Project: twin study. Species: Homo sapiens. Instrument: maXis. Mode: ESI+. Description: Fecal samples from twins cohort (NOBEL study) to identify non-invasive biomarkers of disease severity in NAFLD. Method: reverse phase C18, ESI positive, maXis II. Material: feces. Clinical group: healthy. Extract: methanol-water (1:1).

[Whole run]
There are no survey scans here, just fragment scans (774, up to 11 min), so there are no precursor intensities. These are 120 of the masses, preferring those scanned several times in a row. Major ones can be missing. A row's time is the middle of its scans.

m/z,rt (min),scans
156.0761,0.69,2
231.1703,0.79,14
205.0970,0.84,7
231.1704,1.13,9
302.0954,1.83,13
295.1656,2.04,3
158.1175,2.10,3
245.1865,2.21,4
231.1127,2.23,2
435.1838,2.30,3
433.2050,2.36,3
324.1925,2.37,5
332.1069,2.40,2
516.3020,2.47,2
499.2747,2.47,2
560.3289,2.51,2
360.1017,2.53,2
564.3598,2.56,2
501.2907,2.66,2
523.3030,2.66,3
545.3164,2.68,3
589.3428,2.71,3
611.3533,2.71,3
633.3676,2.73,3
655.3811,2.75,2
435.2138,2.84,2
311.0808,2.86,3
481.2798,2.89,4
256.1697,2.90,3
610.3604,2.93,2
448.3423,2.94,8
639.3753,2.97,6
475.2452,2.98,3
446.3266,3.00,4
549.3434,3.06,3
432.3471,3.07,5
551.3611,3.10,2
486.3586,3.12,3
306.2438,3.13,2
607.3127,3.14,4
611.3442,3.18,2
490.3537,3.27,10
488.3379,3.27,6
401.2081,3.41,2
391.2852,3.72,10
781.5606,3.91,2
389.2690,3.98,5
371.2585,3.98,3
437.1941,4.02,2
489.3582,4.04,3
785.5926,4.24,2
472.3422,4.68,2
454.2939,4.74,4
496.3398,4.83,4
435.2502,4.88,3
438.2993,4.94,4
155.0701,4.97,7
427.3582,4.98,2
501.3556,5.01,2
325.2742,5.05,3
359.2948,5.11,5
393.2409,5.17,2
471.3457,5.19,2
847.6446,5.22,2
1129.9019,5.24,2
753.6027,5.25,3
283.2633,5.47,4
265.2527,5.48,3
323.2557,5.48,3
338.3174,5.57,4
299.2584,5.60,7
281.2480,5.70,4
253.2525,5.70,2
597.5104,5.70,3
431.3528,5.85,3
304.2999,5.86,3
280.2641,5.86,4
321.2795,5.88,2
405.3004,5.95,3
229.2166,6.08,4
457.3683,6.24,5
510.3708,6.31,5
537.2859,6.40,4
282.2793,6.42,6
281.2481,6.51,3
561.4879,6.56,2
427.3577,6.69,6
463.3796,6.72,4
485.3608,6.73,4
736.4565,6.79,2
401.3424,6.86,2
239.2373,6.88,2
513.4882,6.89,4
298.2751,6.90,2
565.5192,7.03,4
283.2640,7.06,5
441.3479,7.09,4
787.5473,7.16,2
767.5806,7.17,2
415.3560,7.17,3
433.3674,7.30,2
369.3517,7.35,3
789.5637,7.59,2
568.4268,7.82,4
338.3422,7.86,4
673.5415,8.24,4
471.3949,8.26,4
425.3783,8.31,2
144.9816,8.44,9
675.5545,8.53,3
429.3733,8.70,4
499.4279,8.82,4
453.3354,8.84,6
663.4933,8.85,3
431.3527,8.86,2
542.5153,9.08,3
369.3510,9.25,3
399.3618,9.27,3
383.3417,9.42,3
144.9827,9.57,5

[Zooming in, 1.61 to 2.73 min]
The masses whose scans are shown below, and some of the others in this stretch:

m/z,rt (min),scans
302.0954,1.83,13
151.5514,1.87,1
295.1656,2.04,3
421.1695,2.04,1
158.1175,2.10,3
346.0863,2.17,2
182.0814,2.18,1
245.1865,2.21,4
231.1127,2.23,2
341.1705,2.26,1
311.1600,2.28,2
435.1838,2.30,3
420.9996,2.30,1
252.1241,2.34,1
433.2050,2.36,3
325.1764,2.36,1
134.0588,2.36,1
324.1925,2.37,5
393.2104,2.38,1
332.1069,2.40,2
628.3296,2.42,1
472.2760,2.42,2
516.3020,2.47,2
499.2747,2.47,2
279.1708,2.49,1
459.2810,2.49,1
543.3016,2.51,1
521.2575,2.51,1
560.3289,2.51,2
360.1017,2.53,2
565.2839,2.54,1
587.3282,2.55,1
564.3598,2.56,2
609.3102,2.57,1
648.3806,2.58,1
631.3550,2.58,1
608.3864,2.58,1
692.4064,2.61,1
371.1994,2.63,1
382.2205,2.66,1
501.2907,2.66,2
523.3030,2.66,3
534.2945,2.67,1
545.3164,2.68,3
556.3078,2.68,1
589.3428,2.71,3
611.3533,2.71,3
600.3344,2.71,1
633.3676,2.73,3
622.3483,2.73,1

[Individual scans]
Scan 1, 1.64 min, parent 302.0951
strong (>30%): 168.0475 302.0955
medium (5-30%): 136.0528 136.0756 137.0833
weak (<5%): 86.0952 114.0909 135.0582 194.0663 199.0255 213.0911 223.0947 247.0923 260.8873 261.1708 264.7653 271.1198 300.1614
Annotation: Ion formula probably C15H16N3O2S+.
Peak formulas, by exact mass:
136.0528 C3H10N3OS+ (C12H6O lost)
136.0756 C8H10NO+ (C7H6N2OS lost)
137.0833 C8H11NO+•
168.0475 C8H10NOS+ (C7H6N2O lost)
213.0911 C14H13O2+ (CH3N3S lost)
302.0955 C15H16N3O2S+ (precursor)
Possible structures for C15H15N3O2S [M+H]+ (probability):
Cc1c[nH]c(CSc2nc3ccc(O)cc3[nH]2)c(C)c1=O, p=0.39
something else, p=0.61

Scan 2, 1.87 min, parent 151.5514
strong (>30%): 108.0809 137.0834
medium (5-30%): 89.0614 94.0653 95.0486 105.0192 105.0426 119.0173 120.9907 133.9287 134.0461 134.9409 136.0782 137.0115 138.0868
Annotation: Formula: undetermined. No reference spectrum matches.

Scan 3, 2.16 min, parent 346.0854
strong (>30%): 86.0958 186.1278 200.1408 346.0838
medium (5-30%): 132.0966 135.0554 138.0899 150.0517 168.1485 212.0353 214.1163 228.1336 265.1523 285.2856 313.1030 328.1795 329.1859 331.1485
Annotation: Ion formula C16H16N3O4S+; adduct and structure open. This scan alone may not settle the call.

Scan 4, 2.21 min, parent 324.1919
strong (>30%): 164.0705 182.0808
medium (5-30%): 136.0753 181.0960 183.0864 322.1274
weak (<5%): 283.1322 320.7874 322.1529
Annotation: Ion formula probably C16H26N3O4+.
Peak formulas, by exact mass:
136.0753 C8H10NO+ (C8H16N2O3 lost)
164.0705 C9H10NO2+ (C7H16N2O2 lost)
181.0960 C9H13N2O2+ (C7H13NO2 lost)
182.0808 C9H12NO3+ (C7H14N2O lost)

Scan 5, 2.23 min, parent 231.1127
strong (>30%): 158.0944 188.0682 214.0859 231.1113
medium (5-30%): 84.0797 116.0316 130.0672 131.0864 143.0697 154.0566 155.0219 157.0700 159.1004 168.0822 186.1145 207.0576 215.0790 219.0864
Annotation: Ion formula C13H15N2O2+; adduct and structure open. This scan alone may not settle the call.

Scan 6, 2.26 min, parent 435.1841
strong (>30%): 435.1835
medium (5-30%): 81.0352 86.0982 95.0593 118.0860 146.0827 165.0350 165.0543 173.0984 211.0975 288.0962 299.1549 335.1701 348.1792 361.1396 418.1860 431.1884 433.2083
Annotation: By mass alone: 118.0860 C5H12NO2+, 95.0593 C5H7N2+. Formula: undetermined. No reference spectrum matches.

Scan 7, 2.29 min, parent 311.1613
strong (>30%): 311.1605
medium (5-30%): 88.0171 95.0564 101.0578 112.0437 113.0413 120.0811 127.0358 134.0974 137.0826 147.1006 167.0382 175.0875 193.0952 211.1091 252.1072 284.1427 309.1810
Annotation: By mass alone: 120.0811 C8H10N+. Formula: undetermined. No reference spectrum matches.

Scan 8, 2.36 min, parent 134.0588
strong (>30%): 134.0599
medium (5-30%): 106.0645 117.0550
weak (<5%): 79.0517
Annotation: C8H8NO+; most likely C8H7NO as [M+H]+. No structure assigned.

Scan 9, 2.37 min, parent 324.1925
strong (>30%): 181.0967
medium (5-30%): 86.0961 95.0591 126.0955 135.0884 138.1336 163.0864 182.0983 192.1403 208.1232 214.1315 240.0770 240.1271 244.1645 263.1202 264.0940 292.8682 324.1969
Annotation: Ion formula probably C16H26N3O4+. This scan alone may not settle the call.
Peak formulas, by exact mass:
86.0961 C5H12N+
95.0591 C5H7N2+
163.0864 C9H11N2O+ (C7H15NO3 lost)
181.0967 C9H13N2O2+ (C7H13NO2 lost)
244.1645 C11H22N3O3+ (C5H4O lost)

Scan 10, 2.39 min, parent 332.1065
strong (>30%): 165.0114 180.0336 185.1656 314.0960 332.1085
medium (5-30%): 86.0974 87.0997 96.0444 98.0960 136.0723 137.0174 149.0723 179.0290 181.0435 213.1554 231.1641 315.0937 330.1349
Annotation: Ion formula probably C16H18N3O3S+.

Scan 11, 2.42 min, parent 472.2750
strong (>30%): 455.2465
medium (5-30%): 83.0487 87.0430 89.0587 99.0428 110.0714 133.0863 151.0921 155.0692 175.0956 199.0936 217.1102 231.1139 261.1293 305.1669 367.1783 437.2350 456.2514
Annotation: C20H42NO11+; most likely C20H38O11 as [M+NH4]+. No structure assigned. This scan alone may not settle the call.
Peak formulas, by exact mass:
83.0487 C5H7O+
87.0430 C4H7O2+
89.0587 C4H9O2+
99.0428 C5H7O2+
133.0863 C6H13O3+
155.0692 C8H11O3+
175.0956 C8H15O4+
437.2350 C20H37O10+ (H2O + NH3 lost)
455.2465 C20H39O11+ (NH3 lost)

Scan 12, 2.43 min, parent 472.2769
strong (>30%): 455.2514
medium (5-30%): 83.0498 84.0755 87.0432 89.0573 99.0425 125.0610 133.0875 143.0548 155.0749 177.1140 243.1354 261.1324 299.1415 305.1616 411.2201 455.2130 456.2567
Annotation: Ion formula probably C20H42NO11+. This scan alone may not settle the call.

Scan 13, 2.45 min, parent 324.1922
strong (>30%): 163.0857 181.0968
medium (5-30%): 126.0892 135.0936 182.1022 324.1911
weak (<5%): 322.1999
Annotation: C16H26N3O4+; most likely C16H25N3O4 as [M+H]+. No structure assigned. This scan alone may not settle the call.
Peak formulas, by exact mass:
163.0857 C9H11N2O+ (C7H15NO3 lost)
181.0968 C9H13N2O2+ (C7H13NO2 lost)
324.1911 C16H26N3O4+ (precursor)

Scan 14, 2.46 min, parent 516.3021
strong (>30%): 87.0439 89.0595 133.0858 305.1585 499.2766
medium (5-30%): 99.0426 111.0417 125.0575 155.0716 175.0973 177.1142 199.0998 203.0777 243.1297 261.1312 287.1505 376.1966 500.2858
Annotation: Ion formula probably C22H46NO12+.
Peak formulas, by exact mass:
87.0439 C4H7O2+
89.0595 C4H9O2+
133.0858 C6H13O3+
155.0716 C11H9N+•
177.1142 C11H15NO+•
261.1312 C12H21O6+
499.2766 C22H43O12+ (NH3 lost)

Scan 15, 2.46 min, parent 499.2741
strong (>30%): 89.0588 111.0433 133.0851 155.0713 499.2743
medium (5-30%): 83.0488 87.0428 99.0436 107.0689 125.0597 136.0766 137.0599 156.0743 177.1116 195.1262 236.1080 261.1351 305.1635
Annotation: C22H43O12+; most likely C22H42O12 as [M+H]+. No structure assigned.
Peak formulas, by exact mass:
83.0488 C5H7O+
87.0428 C4H7O2+
89.0588 C4H9O2+
99.0436 C5H7O2+
111.0433 C6H7O2+
125.0597 C7H9O2+
133.0851 C6H13O3+
137.0599 C8H9O2+
177.1116 C8H17O4+
499.2743 C22H43O12+ (precursor)
Possible structures for C22H42O12 [M+H]+ (probability):
OCCOCCOCCOCCOC1COC2C(OCCOCCOCCOCCO)COC12, p=0.19
O=C(CCCCC(=O)OCCOCCOCCOCCO)OCCOCCOCCOCCO, p=0.17
something else, p=0.64

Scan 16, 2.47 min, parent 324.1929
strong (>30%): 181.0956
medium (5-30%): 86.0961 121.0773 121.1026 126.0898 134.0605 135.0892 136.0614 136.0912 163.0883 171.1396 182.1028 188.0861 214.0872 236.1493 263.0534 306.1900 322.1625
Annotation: C16H26N3O4+; most likely C16H25N3O4 as [M+H]+. No structure assigned. This scan alone may not settle the call.
Peak formulas, by exact mass:
86.0961 C5H12N+
134.0605 C8H8NO+ (C8H18N2O3 lost)
181.0956 C9H13N2O2+ (C7H13NO2 lost)

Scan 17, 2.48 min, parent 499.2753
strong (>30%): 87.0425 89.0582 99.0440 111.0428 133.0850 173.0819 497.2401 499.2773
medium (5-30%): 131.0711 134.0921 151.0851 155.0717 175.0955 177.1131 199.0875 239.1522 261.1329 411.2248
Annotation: Ion formula C22H43O12+; adduct and structure open. This scan alone may not settle the call.

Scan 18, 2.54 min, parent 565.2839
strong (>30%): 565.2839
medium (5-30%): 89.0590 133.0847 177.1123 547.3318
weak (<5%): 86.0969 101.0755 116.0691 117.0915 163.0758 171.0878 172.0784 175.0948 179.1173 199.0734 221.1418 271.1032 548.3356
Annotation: By mass alone: 117.0915 C6H13O2+, 89.0590 C4H9O2+, 86.0969 C5H12N+. Formula: undetermined. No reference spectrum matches.

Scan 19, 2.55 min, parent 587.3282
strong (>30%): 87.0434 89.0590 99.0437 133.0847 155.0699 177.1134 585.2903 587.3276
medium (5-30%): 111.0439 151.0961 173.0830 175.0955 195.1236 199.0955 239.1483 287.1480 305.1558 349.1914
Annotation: Ion formula probably C26H51O14+.
Peak formulas, by exact mass:
87.0434 C4H7O2+
89.0590 C4H9O2+
99.0437 C5H7O2+
111.0439 C6H7O2+
133.0847 C6H13O3+
151.0961 C6H15O4+
155.0699 C8H11O3+
175.0955 C8H15O4+
199.0955 C10H15O4+
239.1483 C10H23O6+
287.1480 C14H23O6+
587.3276 C26H51O14+ (precursor)
Possible structures for C26H50O14 [M+H]+ (probability):
OCCOCCOCCOCCOCCOC1COC2C(OCCOCCOCCOCCOCCO)COC12 (in silico), p=0.08
O=C(CCCCC(=O)OCCOCCOCCOCCOCCO)OCCOCCOCCOCCOCCO (in silico), p=0.05
something else, p=0.87

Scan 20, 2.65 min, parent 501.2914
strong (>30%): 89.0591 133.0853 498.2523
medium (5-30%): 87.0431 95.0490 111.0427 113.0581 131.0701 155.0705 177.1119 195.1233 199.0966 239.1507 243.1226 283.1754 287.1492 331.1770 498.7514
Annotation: Ion formula probably C22H45O12+. This scan alone may not settle the call.
Peak formulas, by exact mass:
87.0431 C4H7O2+
89.0591 C4H9O2+
95.0490 C6H7O+
131.0701 C6H11O3+
133.0853 C6H13O3+
155.0705 C8H11O3+
177.1119 C8H17O4+
195.1233 C8H19O5+
199.0966 C10H15O4+
243.1226 C12H19O5+
283.1754 C12H27O7+

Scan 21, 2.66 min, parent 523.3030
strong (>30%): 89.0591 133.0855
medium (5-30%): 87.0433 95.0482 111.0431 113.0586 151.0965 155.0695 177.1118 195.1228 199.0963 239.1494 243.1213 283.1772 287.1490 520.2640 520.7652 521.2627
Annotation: Ion formula probably C30H44NaO6+. This scan alone may not settle the call.
Peak formulas, by exact mass:
87.0433 C4H7O2+
95.0482 C6H7O+
111.0431 C6H7O2+
113.0586 C6H9O2+
151.0965 C6H15O4+
155.0695 C8H11O3+
195.1228 C8H19O5+
199.0963 C10H15O4+
239.1494 C10H23O6+
287.1490 C14H23O6+

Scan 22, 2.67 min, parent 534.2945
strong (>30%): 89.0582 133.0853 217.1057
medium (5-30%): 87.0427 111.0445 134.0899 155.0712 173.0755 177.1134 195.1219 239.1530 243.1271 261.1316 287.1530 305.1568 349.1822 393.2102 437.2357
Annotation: By mass alone: 111.0445 C6H7O2+. Formula: undetermined. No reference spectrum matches.

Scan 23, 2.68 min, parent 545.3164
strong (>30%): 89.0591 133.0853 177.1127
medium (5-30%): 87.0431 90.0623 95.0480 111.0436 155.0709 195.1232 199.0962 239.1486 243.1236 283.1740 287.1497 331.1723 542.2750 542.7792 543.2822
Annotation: Ion formula C24H49O13+; adduct and structure open. This scan alone may not settle the call.
Peak formulas, by exact mass:
87.0431 C4H7O2+
89.0591 C4H9O2+
95.0480 C6H7O+
111.0436 C6H7O2+
133.0853 C6H13O3+
155.0709 C8H11O3+
177.1127 C8H17O4+
195.1232 C8H19O5+
199.0962 C10H15O4+
239.1486 C10H23O6+
243.1236 C12H19O5+
283.1740 C12H27O7+
287.1497 C14H23O6+
Possible structures for C24H48O13 [M+H]+ (probability):
O=CCOCCOCCOCCOCCOCCOCCOCCOCCOCCOCCOCCO, p=0.16
something else, p=0.84

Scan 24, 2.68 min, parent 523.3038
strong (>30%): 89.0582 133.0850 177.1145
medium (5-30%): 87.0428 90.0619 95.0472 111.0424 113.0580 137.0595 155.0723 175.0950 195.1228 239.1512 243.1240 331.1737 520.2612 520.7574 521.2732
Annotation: Ion formula probably C30H44NaO6+. This scan alone may not settle the call.

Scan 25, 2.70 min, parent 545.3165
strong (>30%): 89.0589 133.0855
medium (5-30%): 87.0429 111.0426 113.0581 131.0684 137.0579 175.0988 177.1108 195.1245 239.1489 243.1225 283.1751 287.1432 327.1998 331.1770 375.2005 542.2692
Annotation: Ion formula C24H49O13+; adduct and structure open. This scan alone may not settle the call.
Peak formulas, by exact mass:
87.0429 C4H7O2+
89.0589 C4H9O2+
133.0855 C6H13O3+
177.1108 C8H17O4+
239.1489 C10H23O6+
243.1225 C12H19O5+
283.1751 C12H27O7+
287.1432 C21H19O+
327.1998 C14H31O8+
Possible structures for C24H48O13 [M+H]+ (probability):
O=CCOCCOCCOCCOCCOCCOCCOCCOCCOCCOCCOCCO, p=0.16
something else, p=0.84

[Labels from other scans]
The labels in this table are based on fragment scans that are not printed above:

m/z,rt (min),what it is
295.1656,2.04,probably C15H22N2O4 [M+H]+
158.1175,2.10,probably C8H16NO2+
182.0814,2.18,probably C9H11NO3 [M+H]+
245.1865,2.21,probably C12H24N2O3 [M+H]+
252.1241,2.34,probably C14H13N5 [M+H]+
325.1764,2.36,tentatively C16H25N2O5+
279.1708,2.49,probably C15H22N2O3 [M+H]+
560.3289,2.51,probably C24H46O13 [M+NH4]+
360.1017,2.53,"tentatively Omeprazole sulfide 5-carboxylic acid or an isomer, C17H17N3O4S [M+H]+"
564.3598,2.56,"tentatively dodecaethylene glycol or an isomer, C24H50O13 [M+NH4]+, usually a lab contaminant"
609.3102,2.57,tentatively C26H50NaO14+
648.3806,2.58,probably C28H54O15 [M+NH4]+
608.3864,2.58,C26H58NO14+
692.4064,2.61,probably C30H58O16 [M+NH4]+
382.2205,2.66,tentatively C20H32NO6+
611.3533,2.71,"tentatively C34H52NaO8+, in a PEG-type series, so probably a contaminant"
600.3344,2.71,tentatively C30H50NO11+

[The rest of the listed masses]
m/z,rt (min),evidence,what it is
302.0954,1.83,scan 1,tentatively C15H16N3O2S+
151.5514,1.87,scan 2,no label
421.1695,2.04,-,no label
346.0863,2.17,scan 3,probably C16H16N3O4S+
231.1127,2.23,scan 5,probably C13H15N2O2+
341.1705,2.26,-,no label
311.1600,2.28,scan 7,no label
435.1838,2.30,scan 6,no label
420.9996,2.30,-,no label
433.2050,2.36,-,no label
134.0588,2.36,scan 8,probably C8H7NO [M+H]+
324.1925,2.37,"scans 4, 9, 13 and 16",probably C16H25N3O4 [M+H]+
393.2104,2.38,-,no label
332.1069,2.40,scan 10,tentatively C16H18N3O3S+
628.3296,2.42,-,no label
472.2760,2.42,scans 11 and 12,probably C20H38O11 [M+NH4]+
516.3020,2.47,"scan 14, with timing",probably [M+NH4]+ of the molecule that gives 499.2747 (C22H42O12)
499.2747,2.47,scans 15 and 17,probably C22H42O12 [M+H]+
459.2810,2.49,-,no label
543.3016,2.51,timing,probably [M+H]+ of the molecule that gives 560.3289 (C24H46O13)
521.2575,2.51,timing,probably [M+Na]+ of the molecule that gives 499.2747 (C22H42O12)
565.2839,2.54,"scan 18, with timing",probably [M+Na]+ of the molecule that gives 560.3289 (C24H46O13)
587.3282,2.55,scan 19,tentatively C26H51O14+
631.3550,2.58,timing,probably [M+H]+ of the molecule that gives 648.3806 (C28H54O15)
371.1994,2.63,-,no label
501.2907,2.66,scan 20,"tentatively C22H45O12+, in a PEG-type series, so probably a contaminant"
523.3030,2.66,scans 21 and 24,"tentatively C30H44NaO6+, in a PEG-type series, so probably a contaminant"
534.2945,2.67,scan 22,no label
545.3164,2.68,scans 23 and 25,"probably C24H49O13+, in a PEG-type series, so probably a contaminant"
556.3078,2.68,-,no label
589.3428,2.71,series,"likely an ethoxylated polymer, in a series with steps of C2H4O"
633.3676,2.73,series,"likely an ethoxylated polymer, in a series with steps of C2H4O"
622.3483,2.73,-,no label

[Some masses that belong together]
- At 2.47 min, 3 masses probably come from one molecule, C22H42O12: 499.2747 [M+H]+, 521.2575 [M+Na]+ and 516.3020 [M+NH4]+.
- At 2.51 min, 3 masses probably come from one molecule, C24H46O13: 560.3289 [M+NH4]+, 543.3016 [M+H]+ and 565.2839 [M+Na]+.
- At 2.58 min, 2 masses probably come from one molecule, C28H54O15: 648.3806 [M+NH4]+ and 631.3550 [M+H]+.